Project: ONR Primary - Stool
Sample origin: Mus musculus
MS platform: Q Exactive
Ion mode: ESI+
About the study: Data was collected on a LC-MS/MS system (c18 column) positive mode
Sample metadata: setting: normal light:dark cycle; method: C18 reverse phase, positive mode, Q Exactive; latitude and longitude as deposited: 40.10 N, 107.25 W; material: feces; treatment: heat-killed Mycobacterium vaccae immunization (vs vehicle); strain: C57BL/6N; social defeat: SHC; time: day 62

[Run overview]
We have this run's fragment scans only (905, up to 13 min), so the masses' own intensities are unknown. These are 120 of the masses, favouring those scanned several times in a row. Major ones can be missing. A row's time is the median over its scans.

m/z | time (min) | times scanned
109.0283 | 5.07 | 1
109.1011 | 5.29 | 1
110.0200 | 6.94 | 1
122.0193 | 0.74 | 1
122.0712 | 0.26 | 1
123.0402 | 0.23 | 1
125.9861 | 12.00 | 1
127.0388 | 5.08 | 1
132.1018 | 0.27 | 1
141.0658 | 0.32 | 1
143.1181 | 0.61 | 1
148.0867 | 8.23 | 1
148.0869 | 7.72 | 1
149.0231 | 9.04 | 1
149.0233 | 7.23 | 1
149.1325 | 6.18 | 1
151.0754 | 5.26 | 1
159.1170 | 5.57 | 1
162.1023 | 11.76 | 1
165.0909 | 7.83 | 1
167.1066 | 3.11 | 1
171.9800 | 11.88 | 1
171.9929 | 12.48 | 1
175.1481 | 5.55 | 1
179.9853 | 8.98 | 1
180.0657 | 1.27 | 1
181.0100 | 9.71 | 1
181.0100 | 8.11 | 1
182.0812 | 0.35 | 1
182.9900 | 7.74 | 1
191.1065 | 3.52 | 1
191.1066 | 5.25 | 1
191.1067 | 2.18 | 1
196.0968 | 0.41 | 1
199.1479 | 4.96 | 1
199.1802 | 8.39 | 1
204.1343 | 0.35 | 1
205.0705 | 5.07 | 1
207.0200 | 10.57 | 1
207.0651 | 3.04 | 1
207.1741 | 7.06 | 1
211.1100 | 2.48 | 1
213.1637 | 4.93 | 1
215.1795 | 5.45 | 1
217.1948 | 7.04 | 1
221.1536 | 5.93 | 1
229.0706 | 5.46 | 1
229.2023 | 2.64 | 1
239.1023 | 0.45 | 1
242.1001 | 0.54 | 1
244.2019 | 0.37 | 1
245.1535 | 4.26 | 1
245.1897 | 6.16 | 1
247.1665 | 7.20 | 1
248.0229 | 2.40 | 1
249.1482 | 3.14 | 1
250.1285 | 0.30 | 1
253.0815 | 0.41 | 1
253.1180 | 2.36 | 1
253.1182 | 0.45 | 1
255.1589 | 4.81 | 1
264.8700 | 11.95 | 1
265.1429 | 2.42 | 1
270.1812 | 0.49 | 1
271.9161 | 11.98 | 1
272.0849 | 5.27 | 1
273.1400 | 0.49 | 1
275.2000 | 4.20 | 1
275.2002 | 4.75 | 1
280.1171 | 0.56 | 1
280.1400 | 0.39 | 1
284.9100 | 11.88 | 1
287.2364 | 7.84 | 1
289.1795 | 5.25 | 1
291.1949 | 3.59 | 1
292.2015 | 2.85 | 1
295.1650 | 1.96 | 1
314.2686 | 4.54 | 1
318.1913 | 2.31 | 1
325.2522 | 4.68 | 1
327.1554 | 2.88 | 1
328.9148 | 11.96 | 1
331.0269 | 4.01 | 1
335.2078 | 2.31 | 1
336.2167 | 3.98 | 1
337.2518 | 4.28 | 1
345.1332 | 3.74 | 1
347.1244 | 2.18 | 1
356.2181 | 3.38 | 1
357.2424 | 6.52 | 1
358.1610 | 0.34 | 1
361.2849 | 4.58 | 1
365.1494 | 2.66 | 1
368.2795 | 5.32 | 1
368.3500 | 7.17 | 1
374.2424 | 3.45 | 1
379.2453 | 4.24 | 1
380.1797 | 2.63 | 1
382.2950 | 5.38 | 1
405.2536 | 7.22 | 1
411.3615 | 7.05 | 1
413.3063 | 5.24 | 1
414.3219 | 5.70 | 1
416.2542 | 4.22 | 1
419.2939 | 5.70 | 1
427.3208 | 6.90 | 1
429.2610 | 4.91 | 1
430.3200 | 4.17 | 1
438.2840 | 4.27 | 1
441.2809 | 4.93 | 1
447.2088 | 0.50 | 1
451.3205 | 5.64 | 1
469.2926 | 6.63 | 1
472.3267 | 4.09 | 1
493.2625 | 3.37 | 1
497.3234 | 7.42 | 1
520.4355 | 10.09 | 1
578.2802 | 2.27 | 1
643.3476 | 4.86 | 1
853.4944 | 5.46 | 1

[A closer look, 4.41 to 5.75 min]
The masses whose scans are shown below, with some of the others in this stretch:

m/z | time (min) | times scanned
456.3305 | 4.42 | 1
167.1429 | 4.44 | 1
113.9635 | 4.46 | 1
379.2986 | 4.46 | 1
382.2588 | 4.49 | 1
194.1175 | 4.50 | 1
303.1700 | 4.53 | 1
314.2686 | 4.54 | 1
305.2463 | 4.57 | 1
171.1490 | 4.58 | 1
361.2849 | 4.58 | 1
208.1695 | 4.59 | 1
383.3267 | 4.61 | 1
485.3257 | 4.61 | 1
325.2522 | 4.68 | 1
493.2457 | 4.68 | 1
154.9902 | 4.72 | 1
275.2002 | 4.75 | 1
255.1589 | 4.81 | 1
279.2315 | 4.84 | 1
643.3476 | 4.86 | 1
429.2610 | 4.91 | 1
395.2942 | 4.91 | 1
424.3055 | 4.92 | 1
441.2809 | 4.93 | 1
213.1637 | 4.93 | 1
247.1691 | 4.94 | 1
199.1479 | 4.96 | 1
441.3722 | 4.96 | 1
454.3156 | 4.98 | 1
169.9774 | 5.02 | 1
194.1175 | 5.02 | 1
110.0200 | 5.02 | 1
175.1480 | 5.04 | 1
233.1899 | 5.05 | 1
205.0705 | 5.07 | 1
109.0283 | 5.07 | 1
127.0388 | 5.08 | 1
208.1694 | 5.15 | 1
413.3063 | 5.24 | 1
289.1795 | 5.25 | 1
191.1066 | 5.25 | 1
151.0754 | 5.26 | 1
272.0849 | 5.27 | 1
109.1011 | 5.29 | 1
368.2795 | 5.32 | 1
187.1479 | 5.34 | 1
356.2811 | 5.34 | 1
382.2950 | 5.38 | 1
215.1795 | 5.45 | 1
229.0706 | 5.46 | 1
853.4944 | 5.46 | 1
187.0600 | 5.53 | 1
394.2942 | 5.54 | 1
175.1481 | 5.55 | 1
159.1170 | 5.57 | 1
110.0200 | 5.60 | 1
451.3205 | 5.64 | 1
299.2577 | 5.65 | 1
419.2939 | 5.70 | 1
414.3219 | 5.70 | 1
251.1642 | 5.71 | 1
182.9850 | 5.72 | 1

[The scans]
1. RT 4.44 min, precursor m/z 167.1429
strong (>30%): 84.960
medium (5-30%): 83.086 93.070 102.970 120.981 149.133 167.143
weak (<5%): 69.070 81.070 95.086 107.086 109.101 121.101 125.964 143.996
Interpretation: The ion is C11H19O+. Much of the strong signal is not assigned to this ion.

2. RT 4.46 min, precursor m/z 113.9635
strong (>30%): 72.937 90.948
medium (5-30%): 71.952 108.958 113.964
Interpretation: Reads as iron adduct ion (FeC2H4NO+). (p = 0.97)

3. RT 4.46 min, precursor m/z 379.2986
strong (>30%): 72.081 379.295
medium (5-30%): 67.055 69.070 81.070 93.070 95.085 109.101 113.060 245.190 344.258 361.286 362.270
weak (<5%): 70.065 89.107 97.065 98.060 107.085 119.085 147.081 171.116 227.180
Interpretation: By mass alone: 109.101 C8H13+, 95.085 C7H11+, 81.070 C6H9+, 72.081 C4H10N+, 67.055 C5H7+. No formula scored well. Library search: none.

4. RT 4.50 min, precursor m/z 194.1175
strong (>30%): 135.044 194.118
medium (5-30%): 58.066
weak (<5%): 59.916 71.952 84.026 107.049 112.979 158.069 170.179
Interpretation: Mass differences fit C3H9N to 135.044. [M]+ of C11H16NO2; best candidate, uncertain: (4-carboxyphenyl)methyl-trimethylazanium, C[N+](C)(C)Cc1ccc(C(=O)O)cc1. (p = 0.57).
Structure candidates for C11H16NO2 [M]+, most likely first: (4-carboxyphenyl)methyl-trimethylazanium, C[N+](C)(C)Cc1ccc(C(=O)O)cc1 (0.57); (3-carboxyphenyl)methyl-trimethylazanium, C[N+](C)(C)Cc1cccc(C(=O)O)c1 (0.06); something else (0.37)

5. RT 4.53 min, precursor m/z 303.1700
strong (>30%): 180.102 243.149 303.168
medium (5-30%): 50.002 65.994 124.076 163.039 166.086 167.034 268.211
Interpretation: Mass differences fit C2H4O2 to 243.149. By mass alone: 124.076 C7H10NO+. Formula candidates: C17H23N2O3+, score 0.87. The first would be C17H22N2O3 as [M+H]+. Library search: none.

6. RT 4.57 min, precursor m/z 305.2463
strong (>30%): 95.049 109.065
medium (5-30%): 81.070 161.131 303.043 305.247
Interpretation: Best ion formula, uncertain: C20H33O2+. (p = 0.54)

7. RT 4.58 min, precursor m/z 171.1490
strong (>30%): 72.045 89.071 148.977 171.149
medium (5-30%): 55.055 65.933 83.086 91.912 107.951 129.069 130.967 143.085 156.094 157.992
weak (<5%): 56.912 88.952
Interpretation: [M+H]+ of C9H18N2O; best candidate, uncertain: 3-Cyclohexyl-1,1-dimethylurea, CN(C)C(=O)NC1CCCCC1. (p = 0.55).
Structure candidates for C9H18N2O [M+H]+, most likely first: 3-Cyclohexyl-1,1-dimethylurea, CN(C)C(=O)NC1CCCCC1 (0.55); something else (0.45)

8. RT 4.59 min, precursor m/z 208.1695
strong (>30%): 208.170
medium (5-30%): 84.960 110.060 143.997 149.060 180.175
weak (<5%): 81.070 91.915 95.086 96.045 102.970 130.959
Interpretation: Mass differences fit CO to 180.175. The ion is C13H22NO+. A better scan would help confirm this.

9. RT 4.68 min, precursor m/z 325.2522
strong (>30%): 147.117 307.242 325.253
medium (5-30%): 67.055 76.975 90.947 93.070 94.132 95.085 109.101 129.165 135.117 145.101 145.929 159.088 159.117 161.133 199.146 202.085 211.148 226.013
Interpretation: Mass differences fit H2O to 307.242. Best ion formula, uncertain: C23H33O+. (p = 0.70)

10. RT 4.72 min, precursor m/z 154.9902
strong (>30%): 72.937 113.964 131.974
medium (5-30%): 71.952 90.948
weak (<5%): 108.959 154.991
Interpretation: Reads as inorganic or metal-containing ion. (p = 0.80)

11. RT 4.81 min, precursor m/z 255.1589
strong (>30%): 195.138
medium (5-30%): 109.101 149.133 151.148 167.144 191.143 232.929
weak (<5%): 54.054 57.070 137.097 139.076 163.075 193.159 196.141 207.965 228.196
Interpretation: Mass differences fit C2H4O2 to 195.138, C6H10O4 to 109.101. Likely formula C14H22O4 ([M+H]+, ion C14H23O4+). (p = 0.88)

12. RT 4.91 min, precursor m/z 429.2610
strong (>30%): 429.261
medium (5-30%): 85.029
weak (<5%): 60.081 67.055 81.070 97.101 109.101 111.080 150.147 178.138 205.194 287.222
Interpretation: Likely formula C24H38O5 ([M+Na]+, ion C24H38NaO5+). A better scan would help confirm this. (p = 0.75).
Structure candidates for C24H38O5 [M+Na]+, most likely first: 3-alpha-7-beta-12-keto, CC(CCC(=O)O)C1CCC2C3C(O)CC4CC(O)CCC4(C)C3CC(=O)C12C (0.11); something else (0.89)

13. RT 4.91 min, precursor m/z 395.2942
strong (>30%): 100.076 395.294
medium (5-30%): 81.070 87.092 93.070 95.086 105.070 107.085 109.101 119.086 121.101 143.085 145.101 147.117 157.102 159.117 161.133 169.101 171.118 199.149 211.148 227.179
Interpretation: The ion is C27H39O2+. (p = 0.95)

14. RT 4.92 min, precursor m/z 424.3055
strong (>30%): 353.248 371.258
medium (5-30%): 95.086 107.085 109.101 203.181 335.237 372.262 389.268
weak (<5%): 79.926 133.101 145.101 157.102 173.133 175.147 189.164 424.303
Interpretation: Comes out with scan 12, and together they fit one molecule, C24H38O5, as [M+Na]+ there and [M+NH4]+ here. Mass differences fit H2O + NH3 to 389.268. [M+NH4]+ of C24H38O5; probably 3-Dehydrocholic acid, CC(CCC(=O)O)C1CCC2C3C(O)CC4CC(=O)CCC4(C)C3CC(O)C12C or a near isomer. (p = 0.80). Class: Steroids and steroid derivatives.
Structure candidates for C24H38O5 [M+NH4]+, most likely first: 3-Dehydrocholic acid, CC(CCC(=O)O)C1CCC2C3C(O)CC4CC(=O)CCC4(C)C3CC(O)C12C (0.33); something else (0.67)

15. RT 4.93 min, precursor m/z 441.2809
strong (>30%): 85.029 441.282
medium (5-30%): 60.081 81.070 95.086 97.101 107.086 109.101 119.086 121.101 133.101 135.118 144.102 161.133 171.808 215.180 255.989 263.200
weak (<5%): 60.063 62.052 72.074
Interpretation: By mass alone: 121.101 C9H13+, 107.086 C8H11+, 95.086 C7H11+, 85.029 C4H5O2+, 60.081 C3H10N+. No formula scored well. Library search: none.

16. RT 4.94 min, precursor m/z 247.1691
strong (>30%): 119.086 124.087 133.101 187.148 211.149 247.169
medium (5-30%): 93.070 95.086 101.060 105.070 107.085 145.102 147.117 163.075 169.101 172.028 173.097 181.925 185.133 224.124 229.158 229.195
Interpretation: Mass differences fit H2O to 229.158, 2 H2O to 211.149, C2H4O2 to 187.148. The ion is C16H23O2+. (p = 1.00)

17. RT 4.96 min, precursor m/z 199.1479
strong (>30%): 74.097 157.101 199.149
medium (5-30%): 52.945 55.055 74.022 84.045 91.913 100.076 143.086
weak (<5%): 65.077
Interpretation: Mass differences fit C3H6 to 157.101, C4H8 to 143.086. The ion is C15H19+. A better scan would help confirm this.

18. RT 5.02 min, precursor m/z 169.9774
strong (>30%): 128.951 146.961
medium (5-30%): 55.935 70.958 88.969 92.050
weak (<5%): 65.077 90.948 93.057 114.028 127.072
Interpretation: Reads as inorganic or metal-containing ion. (p = 0.80)

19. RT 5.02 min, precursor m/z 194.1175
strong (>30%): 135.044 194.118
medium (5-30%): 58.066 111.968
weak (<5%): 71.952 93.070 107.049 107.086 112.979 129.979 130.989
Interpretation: Mass differences fit C3H9N to 135.044. [M]+ of C11H16NO2; best candidate, uncertain: (4-carboxyphenyl)methyl-trimethylazanium, C[N+](C)(C)Cc1ccc(C(=O)O)cc1. (p = 0.58).
Structure candidates for C11H16NO2 [M]+, most likely first: (4-carboxyphenyl)methyl-trimethylazanium, C[N+](C)(C)Cc1ccc(C(=O)O)cc1 (0.58); (3-carboxyphenyl)methyl-trimethylazanium, C[N+](C)(C)Cc1cccc(C(=O)O)c1 (0.06); something else (0.36)

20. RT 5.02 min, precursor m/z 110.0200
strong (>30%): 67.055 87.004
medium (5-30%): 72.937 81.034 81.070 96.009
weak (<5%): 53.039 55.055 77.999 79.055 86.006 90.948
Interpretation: Reads as inorganic or metal-containing ion. A better scan would help confirm this. (p = 0.90)

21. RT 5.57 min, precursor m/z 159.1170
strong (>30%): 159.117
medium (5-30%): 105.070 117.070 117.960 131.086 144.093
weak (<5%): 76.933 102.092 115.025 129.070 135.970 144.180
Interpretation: The ion is C12H15+. (p = 1.00)

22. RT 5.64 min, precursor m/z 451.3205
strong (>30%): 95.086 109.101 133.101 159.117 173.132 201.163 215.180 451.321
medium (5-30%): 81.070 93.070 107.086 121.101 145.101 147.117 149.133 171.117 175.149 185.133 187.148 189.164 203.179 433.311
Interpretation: The ion is C30H43O3+. (p = 1.00)

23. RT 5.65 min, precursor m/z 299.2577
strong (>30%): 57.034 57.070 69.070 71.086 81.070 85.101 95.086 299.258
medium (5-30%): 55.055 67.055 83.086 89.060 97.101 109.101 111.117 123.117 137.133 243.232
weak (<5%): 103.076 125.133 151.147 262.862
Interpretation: The ion is C18H35O3+. (p = 1.00) Class: Glycerolipids.

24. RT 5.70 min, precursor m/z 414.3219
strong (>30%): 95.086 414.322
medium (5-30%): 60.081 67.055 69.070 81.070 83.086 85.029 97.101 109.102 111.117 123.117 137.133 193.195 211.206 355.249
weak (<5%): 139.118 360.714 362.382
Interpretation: The ion is C23H44NO5+. (p = 1.00)

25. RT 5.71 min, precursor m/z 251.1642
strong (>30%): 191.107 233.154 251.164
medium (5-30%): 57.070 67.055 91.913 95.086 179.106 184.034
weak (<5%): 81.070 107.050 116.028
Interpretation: Likely formula C15H22O3 ([M+H]+, ion C15H23O3+). (p = 0.93)

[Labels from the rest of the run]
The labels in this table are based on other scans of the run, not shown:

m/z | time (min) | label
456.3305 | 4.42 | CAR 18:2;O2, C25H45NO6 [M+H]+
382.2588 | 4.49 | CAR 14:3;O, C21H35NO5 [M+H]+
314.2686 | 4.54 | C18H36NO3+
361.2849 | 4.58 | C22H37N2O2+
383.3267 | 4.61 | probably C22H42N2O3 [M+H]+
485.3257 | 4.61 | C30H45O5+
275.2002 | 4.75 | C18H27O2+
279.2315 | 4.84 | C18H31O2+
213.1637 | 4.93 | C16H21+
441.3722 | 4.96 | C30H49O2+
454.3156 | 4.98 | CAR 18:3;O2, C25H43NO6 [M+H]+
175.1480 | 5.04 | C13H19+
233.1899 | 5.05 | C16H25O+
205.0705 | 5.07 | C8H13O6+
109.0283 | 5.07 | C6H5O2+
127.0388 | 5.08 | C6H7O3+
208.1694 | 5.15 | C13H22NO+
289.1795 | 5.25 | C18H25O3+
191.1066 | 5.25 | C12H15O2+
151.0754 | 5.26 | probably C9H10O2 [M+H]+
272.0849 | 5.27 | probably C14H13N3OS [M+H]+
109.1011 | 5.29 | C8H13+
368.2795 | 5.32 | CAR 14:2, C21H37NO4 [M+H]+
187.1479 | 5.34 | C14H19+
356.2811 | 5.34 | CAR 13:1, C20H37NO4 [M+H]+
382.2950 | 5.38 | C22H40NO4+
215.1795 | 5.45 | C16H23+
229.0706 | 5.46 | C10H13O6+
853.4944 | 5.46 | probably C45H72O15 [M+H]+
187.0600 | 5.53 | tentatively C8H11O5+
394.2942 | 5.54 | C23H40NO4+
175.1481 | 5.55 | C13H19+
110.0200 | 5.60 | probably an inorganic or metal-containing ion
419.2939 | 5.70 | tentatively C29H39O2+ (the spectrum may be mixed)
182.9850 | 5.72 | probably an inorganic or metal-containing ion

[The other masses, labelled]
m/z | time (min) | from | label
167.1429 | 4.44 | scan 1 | probably C11H19O+ (the spectrum may be mixed)
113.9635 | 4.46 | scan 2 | probably an iron adduct ion
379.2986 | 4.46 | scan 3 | unlabelled
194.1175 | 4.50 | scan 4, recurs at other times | tentatively (4-carboxyphenyl)methyl-trimethylazanium, C11H16NO2 [M]+, usually a lab contaminant (perhaps background, or a peak's tail)
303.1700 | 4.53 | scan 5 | unlabelled
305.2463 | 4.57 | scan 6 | tentatively C20H33O2+
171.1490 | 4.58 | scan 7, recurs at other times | tentatively 3-Cyclohexyl-1,1-dimethylurea, C9H18N2O [M+H]+ (perhaps background, or a peak's tail)
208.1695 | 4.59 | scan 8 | probably C13H22NO+
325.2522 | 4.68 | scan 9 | tentatively C23H33O+
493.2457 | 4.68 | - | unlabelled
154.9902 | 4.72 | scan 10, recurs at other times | probably an inorganic or metal-containing ion (perhaps background, or a peak's tail)
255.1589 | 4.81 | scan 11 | probably C14H22O4 [M+H]+
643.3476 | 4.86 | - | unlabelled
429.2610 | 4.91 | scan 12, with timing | probably [M+Na]+ of the molecule that gives 424.3055 (likely 3-Dehydrocholic acid or an isomer)
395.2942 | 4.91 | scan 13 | C27H39O2+
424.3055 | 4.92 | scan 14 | likely 3-Dehydrocholic acid or an isomer, C24H38O5 [M+NH4]+
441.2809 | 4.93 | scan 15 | unlabelled
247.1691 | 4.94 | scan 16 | C16H23O2+
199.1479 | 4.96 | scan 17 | probably C15H19+
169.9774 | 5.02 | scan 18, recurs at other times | probably an inorganic or metal-containing ion (perhaps background, or a peak's tail)
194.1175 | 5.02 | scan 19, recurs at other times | tentatively (4-carboxyphenyl)methyl-trimethylazanium, C11H16NO2 [M]+, usually a lab contaminant (perhaps background, or a peak's tail)
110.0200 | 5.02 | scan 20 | probably an inorganic or metal-containing ion
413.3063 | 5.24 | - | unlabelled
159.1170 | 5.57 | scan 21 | C12H15+
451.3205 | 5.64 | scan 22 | C30H43O3+
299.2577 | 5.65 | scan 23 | C18H35O3+
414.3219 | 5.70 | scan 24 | C23H44NO5+
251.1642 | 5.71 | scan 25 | probably C15H22O3 [M+H]+

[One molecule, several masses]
- At 4.92 min, 2 masses probably come from one molecule, likely 3-Dehydrocholic acid or an isomer (C24H38O5): 424.3055 [M+NH4]+ and 429.2610 [M+Na]+.